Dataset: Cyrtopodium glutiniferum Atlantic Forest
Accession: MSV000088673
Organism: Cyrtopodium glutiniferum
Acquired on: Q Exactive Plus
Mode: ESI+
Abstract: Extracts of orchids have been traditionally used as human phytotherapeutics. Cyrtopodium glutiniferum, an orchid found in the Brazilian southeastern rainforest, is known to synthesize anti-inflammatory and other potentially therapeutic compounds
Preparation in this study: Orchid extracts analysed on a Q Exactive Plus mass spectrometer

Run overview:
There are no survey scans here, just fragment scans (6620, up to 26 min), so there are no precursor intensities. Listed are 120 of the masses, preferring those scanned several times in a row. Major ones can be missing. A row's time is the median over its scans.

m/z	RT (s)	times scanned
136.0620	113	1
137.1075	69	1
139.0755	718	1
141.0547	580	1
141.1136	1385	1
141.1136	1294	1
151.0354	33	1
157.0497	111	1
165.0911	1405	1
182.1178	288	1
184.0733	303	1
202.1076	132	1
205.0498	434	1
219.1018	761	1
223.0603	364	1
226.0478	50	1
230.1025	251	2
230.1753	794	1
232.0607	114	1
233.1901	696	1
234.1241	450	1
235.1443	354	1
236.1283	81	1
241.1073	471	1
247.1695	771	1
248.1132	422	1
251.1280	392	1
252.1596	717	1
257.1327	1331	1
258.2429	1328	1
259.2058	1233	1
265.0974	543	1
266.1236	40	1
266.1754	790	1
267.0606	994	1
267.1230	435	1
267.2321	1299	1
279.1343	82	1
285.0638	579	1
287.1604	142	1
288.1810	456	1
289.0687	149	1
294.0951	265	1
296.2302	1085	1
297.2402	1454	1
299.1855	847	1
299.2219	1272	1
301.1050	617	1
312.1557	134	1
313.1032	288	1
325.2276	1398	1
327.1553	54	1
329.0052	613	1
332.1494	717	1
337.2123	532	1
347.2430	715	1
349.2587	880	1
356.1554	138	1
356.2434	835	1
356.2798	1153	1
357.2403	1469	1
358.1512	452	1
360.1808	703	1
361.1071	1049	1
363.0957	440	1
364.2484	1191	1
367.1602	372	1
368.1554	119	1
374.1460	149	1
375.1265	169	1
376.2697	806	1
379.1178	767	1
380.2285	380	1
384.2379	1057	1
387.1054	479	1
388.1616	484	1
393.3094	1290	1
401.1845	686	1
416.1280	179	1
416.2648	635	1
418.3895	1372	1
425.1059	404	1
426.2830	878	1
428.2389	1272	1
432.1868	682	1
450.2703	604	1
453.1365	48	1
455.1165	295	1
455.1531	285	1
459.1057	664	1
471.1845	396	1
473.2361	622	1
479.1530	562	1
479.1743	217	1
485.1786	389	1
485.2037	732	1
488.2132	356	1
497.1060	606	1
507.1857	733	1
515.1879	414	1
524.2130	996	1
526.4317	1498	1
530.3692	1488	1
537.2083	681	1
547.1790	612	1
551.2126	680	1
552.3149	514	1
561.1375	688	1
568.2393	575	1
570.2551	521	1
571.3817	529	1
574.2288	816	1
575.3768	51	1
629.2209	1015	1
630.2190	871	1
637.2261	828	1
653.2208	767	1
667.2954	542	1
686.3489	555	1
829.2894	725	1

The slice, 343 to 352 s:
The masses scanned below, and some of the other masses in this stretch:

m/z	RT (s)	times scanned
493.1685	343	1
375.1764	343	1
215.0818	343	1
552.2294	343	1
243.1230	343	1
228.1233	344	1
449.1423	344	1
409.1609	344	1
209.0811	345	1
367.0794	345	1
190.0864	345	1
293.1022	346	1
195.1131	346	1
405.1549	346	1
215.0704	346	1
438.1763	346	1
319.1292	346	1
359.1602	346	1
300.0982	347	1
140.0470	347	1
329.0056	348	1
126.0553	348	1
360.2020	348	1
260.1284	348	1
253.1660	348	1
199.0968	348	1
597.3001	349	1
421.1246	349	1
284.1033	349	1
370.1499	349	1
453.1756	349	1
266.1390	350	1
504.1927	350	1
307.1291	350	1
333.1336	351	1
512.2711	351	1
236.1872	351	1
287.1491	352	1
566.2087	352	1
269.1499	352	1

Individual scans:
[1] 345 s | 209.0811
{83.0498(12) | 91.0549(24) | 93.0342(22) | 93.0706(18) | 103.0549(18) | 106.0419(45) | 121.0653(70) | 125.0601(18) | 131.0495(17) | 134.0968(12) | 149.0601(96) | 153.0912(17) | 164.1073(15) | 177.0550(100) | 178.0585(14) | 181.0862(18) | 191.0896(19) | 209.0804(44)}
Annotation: The ion is C11H13O4+. Confidence 1.00.
Assigned peaks:
209.0804 C11H13O4+ precursor
181.0862 C10H13O3+ loss of CO
177.0550 C10H9O3+ loss of CH4O
153.0912 C9H13O2+ loss of C2O2
149.0601 C9H9O2+ loss of C2H4O2
131.0495 C9H7O+ loss of C2H6O3
125.0601 C7H9O2+ loss of C4H4O2
121.0653 C8H9O+ loss of C3H4O3
106.0419 C7H6O+•
103.0549 C8H7+
93.0706 C7H9+
93.0342 C6H5O+
91.0549 C7H7+
83.0498 C5H7O+

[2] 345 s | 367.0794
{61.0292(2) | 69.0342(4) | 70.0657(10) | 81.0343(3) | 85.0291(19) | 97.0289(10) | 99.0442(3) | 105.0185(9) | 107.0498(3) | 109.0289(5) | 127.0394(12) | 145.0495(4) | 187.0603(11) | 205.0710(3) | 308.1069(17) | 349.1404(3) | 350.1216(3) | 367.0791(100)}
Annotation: Fragments with one fitting formula: 127.0394 C6H7O3+, 109.0289 C6H5O2+, 107.0498 C7H7O+, 105.0185 C3H5O4+, 99.0442 C5H7O2+, 97.0289 C5H5O2+, 85.0291 C4H5O2+, 81.0343 C5H5O+, 70.0657 C4H8N+, 69.0342 C4H5O+.

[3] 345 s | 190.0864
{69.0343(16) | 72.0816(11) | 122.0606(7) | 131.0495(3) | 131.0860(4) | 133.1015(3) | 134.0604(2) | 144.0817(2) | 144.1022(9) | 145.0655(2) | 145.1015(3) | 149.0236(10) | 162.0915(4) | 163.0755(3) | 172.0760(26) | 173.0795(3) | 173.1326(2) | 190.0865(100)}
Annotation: The ion is C11H12NO2+. Confidence 0.96.
Assigned peaks:
190.0865 C11H12NO2+ precursor
172.0760 C11H10NO+ loss of H2O
163.0755 C10H11O2+ loss of HCN
162.0915 C10H12NO+ loss of CO
145.0655 C10H9O+ loss of CH3NO
144.0817 C10H10N+ loss of CH2O2
134.0604 C8H8NO+ loss of C3H4O
131.0860 C10H11+ loss of CHNO2
131.0495 C9H7O+ loss of C2H5NO
122.0606 C7H8NO+ loss of C4H4O
69.0343 C4H5O+

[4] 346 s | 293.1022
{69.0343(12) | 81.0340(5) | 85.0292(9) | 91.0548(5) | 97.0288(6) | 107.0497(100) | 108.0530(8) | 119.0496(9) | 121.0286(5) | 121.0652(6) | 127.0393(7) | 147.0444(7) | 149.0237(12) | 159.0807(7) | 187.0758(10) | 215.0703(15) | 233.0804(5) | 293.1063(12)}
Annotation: Tentative composition C15H17O6+. Confidence 0.84.
Assigned peaks:
293.1063 C15H17O6+ precursor
215.0703 C13H11O3+ loss of C2H6O3
187.0758 C12H11O2+
159.0807 C11H11O+
149.0237 C8H5O3+
147.0444 C9H7O2+
127.0393 C6H7O3+
121.0652 C8H9O+
121.0286 C7H5O2+
119.0496 C8H7O+
107.0497 C7H7O+
97.0288 C5H5O2+
91.0548 C7H7+
85.0292 C4H5O2+
81.0340 C5H5O+
69.0343 C4H5O+

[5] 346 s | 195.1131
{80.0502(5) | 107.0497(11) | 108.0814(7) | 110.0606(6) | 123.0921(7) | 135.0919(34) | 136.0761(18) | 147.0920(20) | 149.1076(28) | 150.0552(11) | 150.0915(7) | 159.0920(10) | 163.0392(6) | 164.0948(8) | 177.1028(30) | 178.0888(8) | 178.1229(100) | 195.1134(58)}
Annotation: The ion is C10H15N2O2+. Confidence 0.98.
Assigned peaks:
195.1134 C10H15N2O2+ precursor
177.1028 C10H13N2O+ loss of H2O
159.0920 C10H11N2+ loss of 2 H2O
150.0915 C9H12NO+ loss of CH3NO
150.0552 C8H8NO2+ loss of C2H7N
149.1076 C9H13N2+ loss of CH2O2
147.0920 C9H11N2+ loss of CH4O2
136.0761 C8H10NO+ loss of C2H5NO
135.0919 C8H11N2+ loss of C2H4O2
123.0921 C7H11N2+ loss of C3H4O2
110.0606 C6H8NO+ loss of C4H7NO
108.0814 C7H10N+ loss of C3H5NO2
107.0497 C7H7O+ loss of C3H8N2O
80.0502 C5H6N+

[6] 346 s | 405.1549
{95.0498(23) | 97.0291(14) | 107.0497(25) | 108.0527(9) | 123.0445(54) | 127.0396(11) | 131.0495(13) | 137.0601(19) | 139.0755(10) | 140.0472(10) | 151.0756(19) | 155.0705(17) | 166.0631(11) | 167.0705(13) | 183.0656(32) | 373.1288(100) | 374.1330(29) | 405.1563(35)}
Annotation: Ion C21H25O8+, likely [M+H]+ of C21H24O8; structure open. Confidence 0.71.
Assigned peaks:
405.1563 C21H25O8+ precursor
373.1288 C20H21O7+ loss of CH4O
183.0656 C9H11O4+
167.0705 C9H11O3+
166.0631 C9H10O3+•
155.0705 C8H11O3+
151.0756 C9H11O2+
139.0755 C8H11O2+
137.0601 C8H9O2+
131.0495 C9H7O+
127.0396 C6H7O3+
123.0445 C7H7O2+
107.0497 C7H7O+
97.0291 C5H5O2+
95.0498 C6H7O+

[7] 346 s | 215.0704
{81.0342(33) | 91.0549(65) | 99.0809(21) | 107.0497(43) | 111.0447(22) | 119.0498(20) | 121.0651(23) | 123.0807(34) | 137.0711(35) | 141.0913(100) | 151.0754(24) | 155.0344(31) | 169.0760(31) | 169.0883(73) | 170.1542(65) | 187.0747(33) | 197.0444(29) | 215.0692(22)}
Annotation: Fragments with one fitting formula: 141.0913 C8H13O2+, 137.0711 C7H9N2O+, 121.0651 C8H9O+, 111.0447 C6H7O2+, 107.0497 C7H7O+, 91.0549 C7H7+, 81.0342 C5H5O+.

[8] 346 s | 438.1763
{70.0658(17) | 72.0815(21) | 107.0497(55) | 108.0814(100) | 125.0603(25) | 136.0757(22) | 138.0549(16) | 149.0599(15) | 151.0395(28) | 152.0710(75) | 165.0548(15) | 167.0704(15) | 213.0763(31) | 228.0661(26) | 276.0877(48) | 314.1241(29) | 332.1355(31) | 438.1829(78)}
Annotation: Fragments with one fitting formula: 152.0710 C8H10NO2+, 125.0603 C7H9O2+, 108.0814 C7H10N+, 107.0497 C7H7O+, 72.0815 C4H10N+, 70.0658 C4H8N+.

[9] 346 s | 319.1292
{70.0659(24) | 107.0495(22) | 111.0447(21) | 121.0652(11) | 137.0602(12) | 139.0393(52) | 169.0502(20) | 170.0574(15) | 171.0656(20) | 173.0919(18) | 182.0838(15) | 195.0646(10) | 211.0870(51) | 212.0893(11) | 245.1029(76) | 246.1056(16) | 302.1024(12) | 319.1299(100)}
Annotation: Fragments with one fitting formula: 171.0656 C8H11O4+, 169.0502 C8H9O4+, 139.0393 C7H7O3+, 137.0602 C8H9O2+, 121.0652 C8H9O+, 111.0447 C6H7O2+, 107.0495 C7H7O+.

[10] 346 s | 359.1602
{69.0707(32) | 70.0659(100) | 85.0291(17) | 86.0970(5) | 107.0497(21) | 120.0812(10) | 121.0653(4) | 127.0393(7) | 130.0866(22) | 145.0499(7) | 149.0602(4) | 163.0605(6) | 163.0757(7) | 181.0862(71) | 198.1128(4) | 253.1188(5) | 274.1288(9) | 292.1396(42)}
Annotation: Fragments with one fitting formula: 163.0605 C6H11O5+, 145.0499 C6H9O4+, 130.0866 C6H12NO2+, 127.0393 C6H7O3+, 120.0812 C8H10N+, 107.0497 C7H7O+, 86.0970 C5H12N+, 85.0291 C4H5O2+, 70.0659 C4H8N+.

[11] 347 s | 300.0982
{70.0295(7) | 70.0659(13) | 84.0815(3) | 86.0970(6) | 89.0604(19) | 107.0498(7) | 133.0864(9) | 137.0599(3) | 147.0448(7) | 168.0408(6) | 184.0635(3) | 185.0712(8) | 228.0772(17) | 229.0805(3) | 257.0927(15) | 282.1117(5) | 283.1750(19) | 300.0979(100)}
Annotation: Mass differences fit HNCO to 257.0927. Fragments with one fitting formula: 168.0408 C6H6N3O3+, 133.0864 C6H13O3+, 107.0498 C7H7O+, 89.0604 C4H9O2+, 86.0970 C5H12N+, 84.0815 C5H10N+, 70.0295 C3H4NO+.

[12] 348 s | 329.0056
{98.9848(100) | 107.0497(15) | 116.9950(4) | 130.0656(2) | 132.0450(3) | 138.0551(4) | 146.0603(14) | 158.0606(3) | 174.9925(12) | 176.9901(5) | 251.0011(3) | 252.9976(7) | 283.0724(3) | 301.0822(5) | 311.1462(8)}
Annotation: Tentative composition C9H19Cl3O4P+. The selected precursor is its M+2 isotope peak.

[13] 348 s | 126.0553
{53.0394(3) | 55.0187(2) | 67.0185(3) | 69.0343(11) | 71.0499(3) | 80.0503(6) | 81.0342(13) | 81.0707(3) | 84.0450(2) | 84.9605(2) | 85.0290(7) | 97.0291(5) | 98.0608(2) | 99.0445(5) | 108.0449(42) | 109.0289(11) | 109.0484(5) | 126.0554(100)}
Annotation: The ion is C6H8NO2+. Confidence 1.00.
Assigned peaks:
126.0554 C6H8NO2+ precursor
109.0289 C6H5O2+ loss of NH3
108.0449 C6H6NO+ loss of H2O
99.0445 C5H7O2+ loss of HCN
97.0291 C5H5O2+ loss of CH3N
85.0290 C4H5O2+ loss of C2H3N
84.0450 C4H6NO+ loss of C2H2O
81.0342 C5H5O+ loss of CH3NO
80.0503 C5H6N+ loss of CH2O2
71.0499 C4H7O+ loss of C2HNO
69.0343 C4H5O+ loss of C2H3NO
67.0185 C4H3O+ loss of C2H5NO
55.0187 C3H3O+ loss of C3H5NO
53.0394 C4H5+ loss of C2H3NO2

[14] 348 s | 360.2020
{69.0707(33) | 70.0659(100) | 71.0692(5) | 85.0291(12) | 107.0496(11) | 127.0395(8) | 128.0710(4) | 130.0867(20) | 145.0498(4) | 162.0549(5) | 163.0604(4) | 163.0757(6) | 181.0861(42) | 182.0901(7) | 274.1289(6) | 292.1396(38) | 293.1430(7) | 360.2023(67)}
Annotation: Ion C17H30NO7+, likely [M+H]+ of C17H29NO7; structure open. Confidence 0.77.
Assigned peaks:
360.2023 C17H30NO7+ precursor
292.1396 C12H22NO7+ loss of C5H8
274.1289 C12H20NO6+ loss of C5H10O
181.0861 C10H13O3+
163.0757 C10H11O2+
163.0604 C6H11O5+
162.0549 C9H8NO2+
130.0867 C6H12NO2+
127.0395 C6H7O3+
107.0496 C7H7O+
85.0291 C4H5O2+
70.0659 C4H8N+
69.0707 C5H9+

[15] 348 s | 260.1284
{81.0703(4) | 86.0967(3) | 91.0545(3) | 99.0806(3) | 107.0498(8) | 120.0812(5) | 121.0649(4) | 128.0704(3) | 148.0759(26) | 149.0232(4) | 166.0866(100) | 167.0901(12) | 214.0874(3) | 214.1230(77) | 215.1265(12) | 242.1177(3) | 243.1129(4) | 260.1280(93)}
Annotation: Ion C15H18NO3+, likely [M+H]+ of C15H17NO3; structure open. Confidence 0.92.
Assigned peaks:
260.1280 C15H18NO3+ precursor
214.1230 C14H16NO+ loss of CH2O2
166.0866 C9H12NO2+ loss of C6H6O
148.0759 C9H10NO+
120.0812 C8H10N+
107.0498 C7H7O+

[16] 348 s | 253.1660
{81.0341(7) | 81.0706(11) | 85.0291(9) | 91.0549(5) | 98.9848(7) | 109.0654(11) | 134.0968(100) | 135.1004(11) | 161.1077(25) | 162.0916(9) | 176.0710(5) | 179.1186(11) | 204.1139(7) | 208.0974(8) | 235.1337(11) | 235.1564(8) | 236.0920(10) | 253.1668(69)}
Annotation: [M+H]+ of C12H20N4O2; a weak lead is Hexazinone, CN(C)c1nc(=O)n(C2CCCCC2)c(=O)n1C or something close to it. The call may need more than this one scan. Confidence 0.53.
Assigned peaks:
253.1668 C12H21N4O2+ precursor
235.1564 C12H19N4O+ loss of H2O
204.1139 C11H14N3O+
179.1186 C10H15N2O+ loss of C2H6N2O
162.0916 C10H12NO+ loss of C2H9N3O
161.1077 C10H13N2+ loss of C2H8N2O2
134.0968 C9H12N+
109.0654 C7H9O+
91.0549 C7H7+
85.0291 C4H5O2+
81.0706 C6H9+
81.0341 C5H5O+
Candidates for C12H20N4O2 [M+H]+, with the chance of each:
Hexazinone, CN(C)c1nc(=O)n(C2CCCCC2)c(=O)n1C 0.41
other 0.59

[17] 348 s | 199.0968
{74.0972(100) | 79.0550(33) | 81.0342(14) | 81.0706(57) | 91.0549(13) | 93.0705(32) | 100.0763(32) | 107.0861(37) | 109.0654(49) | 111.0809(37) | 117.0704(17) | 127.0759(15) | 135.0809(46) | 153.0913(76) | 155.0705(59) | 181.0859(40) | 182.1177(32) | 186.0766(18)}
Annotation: Ion C10H15O4+, likely [M+H]+ of C10H14O4; structure open. Confidence 0.92.
Assigned peaks:
181.0859 C10H13O3+ loss of H2O
155.0705 C8H11O3+ loss of C2H4O
153.0913 C9H13O2+ loss of CH2O2
135.0809 C9H11O+ loss of CH2O2 + H2O
127.0759 C7H11O2+ loss of C3H4O2
117.0704 C9H9+
111.0809 C7H11O+ loss of C3H4O3
109.0654 C7H9O+ loss of C3H6O3
107.0861 C8H11+ loss of C2H4O4
93.0705 C7H9+
91.0549 C7H7+
81.0706 C6H9+
81.0342 C5H5O+
79.0550 C6H7+

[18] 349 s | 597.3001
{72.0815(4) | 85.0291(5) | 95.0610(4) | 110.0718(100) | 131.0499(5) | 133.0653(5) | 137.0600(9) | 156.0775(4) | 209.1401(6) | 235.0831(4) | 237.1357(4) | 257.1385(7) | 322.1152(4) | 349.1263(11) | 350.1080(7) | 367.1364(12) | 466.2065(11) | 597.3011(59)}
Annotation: Fragments with one fitting formula: 110.0718 C5H8N3+, 85.0291 C4H5O2+.

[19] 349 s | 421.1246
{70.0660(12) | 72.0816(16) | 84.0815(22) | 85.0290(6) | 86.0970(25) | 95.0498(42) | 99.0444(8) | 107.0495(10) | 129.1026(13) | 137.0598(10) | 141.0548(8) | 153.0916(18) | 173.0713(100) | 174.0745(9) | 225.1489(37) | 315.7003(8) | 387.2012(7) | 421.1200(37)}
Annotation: Formula candidates: C19H21N2O9+ 0.68. If right, neutral C19H20N2O9, [M+H]+. Under C19H21N2O9+: fragments: 173.0713 C10H9N2O+, 153.0916 C9H13O2+, 141.0548 C7H9O3+, 137.0598 C8H9O2+, 129.1026 C6H13N2O+, 107.0495 C7H7O+, 99.0444 C5H7O2+, 95.0498 C6H7O+, 86.0970 C5H12N+, 85.0290 C4H5O2+, 84.0815 C5H10N+, 72.0816 C4H10N+, 70.0660 C4H8N+.

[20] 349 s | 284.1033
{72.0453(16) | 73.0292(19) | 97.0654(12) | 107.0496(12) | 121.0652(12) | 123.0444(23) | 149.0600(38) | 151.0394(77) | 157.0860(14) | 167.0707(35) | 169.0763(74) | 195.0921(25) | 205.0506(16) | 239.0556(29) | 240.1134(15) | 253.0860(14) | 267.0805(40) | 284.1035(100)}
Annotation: Ion C15H14N3O3+, likely [M+H]+ of C15H13N3O3; structure open. Confidence 0.82.
Assigned peaks:
284.1035 C15H14N3O3+ precursor
253.0860 C14H11N3O2+•
240.1134 C14H14N3O+ loss of CO2
195.0921 C13H11N2+ loss of C2H3NO3
169.0763 C11H9N2+
167.0707 C9H11O3+
151.0394 C8H7O3+
149.0600 C9H9O2+
123.0444 C7H7O2+
121.0652 C8H9O+
107.0496 C7H7O+
97.0654 C6H9O+
73.0292 C3H5O2+
72.0453 C3H6NO+

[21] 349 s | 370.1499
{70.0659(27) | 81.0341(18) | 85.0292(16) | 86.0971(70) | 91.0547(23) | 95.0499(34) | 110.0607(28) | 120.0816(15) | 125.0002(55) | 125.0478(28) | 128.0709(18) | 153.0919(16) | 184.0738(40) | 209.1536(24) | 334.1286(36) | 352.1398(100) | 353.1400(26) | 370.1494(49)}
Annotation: Mass differences fit H2O to 352.1398. Fragments with one fitting formula: 153.0919 C9H13O2+, 128.0709 C6H10NO2+, 120.0816 C8H10N+, 110.0607 C6H8NO+, 95.0499 C6H7O+, 91.0547 C7H7+, 86.0971 C5H12N+, 85.0292 C4H5O2+, 81.0341 C5H5O+.

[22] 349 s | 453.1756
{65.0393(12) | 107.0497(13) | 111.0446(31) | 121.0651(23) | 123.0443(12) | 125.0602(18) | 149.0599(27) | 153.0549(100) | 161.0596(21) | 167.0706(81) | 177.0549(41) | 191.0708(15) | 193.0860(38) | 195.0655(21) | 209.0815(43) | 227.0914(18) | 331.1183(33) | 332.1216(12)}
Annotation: Tentative composition C22H29O10+. Confidence 0.71.
Assigned peaks:
331.1183 C18H19O6+
227.0914 C11H15O5+
209.0815 C11H13O4+
195.0655 C10H11O4+
193.0860 C11H13O3+
191.0708 C11H11O3+
177.0549 C10H9O3+
167.0706 C9H11O3+
161.0596 C10H9O2+
153.0549 C8H9O3+
149.0599 C9H9O2+
125.0602 C7H9O2+
123.0443 C7H7O2+
121.0651 C8H9O+
111.0446 C6H7O2+
107.0497 C7H7O+
65.0393 C5H5+

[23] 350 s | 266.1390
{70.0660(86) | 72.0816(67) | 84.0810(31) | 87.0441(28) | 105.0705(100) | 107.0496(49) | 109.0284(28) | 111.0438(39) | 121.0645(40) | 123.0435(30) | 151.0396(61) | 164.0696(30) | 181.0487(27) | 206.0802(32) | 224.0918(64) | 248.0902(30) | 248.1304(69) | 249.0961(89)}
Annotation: Mass differences fit H2O to 248.1304, C3H6 to 224.0918. Fragments with one fitting formula: 109.0284 C6H5O2+, 107.0496 C7H7O+, 105.0705 C8H9+, 87.0441 C4H7O2+, 84.0810 C5H10N+.

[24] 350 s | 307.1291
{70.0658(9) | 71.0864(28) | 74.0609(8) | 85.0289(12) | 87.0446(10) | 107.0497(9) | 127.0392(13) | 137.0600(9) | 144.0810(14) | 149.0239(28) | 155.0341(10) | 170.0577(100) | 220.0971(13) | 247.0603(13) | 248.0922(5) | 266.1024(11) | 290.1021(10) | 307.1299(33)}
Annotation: Tentative composition C15H19N2O5+. Confidence 0.60.
Assigned peaks:
307.1299 C15H19N2O5+ precursor
266.1024 C13H16NO5+ loss of C2H3N
248.0922 C13H14NO4+ loss of C2H5NO
247.0603 C13H11O5+ loss of C2H8N2
220.0971 C12H14NO3+ loss of C3H5NO2
170.0577 C8H10O4+•
155.0341 C7H7O4+
149.0239 C8H5O3+
144.0810 C10H10N+
137.0600 C8H9O2+
127.0392 C6H7O3+
107.0497 C7H7O+
87.0446 C4H7O2+
85.0289 C4H5O2+
74.0609 C3H8NO+
71.0864 C5H11+
70.0658 C4H8N+

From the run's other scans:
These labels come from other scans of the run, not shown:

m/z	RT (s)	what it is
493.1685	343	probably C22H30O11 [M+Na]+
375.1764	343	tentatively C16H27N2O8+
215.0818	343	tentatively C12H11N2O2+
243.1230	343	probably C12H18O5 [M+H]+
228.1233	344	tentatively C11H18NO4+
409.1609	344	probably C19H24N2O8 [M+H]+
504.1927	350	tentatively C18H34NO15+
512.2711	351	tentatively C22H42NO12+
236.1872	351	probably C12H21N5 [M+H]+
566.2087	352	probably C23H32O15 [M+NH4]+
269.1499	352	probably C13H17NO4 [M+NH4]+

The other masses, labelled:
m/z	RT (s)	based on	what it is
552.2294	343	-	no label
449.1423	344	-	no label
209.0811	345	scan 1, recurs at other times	C11H13O4+ (perhaps background, or a peak's tail)
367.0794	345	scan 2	no label
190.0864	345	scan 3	C11H12NO2+
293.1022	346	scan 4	tentatively C15H17O6+
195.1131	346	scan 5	C10H15N2O2+
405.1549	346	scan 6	probably C21H24O8 [M+H]+
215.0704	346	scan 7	no label
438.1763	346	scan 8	no label
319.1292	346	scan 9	no label
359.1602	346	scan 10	no label
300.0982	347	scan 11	no label
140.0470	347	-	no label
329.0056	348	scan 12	perhaps an isotope peak of C9H19Cl3O4P+
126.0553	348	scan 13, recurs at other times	C6H8NO2+ (perhaps background, or a peak's tail)
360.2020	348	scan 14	probably C17H29NO7 [M+H]+
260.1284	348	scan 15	probably C15H17NO3 [M+H]+
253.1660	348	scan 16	tentatively Hexazinone or an isomer, C12H20N4O2 [M+H]+
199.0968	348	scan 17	probably C10H14O4 [M+H]+
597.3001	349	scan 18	no label
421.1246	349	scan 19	no label
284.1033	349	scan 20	probably C15H13N3O3 [M+H]+
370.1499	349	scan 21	no label
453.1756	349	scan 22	tentatively C22H29O10+
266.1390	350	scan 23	no label
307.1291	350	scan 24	tentatively C15H19N2O5+
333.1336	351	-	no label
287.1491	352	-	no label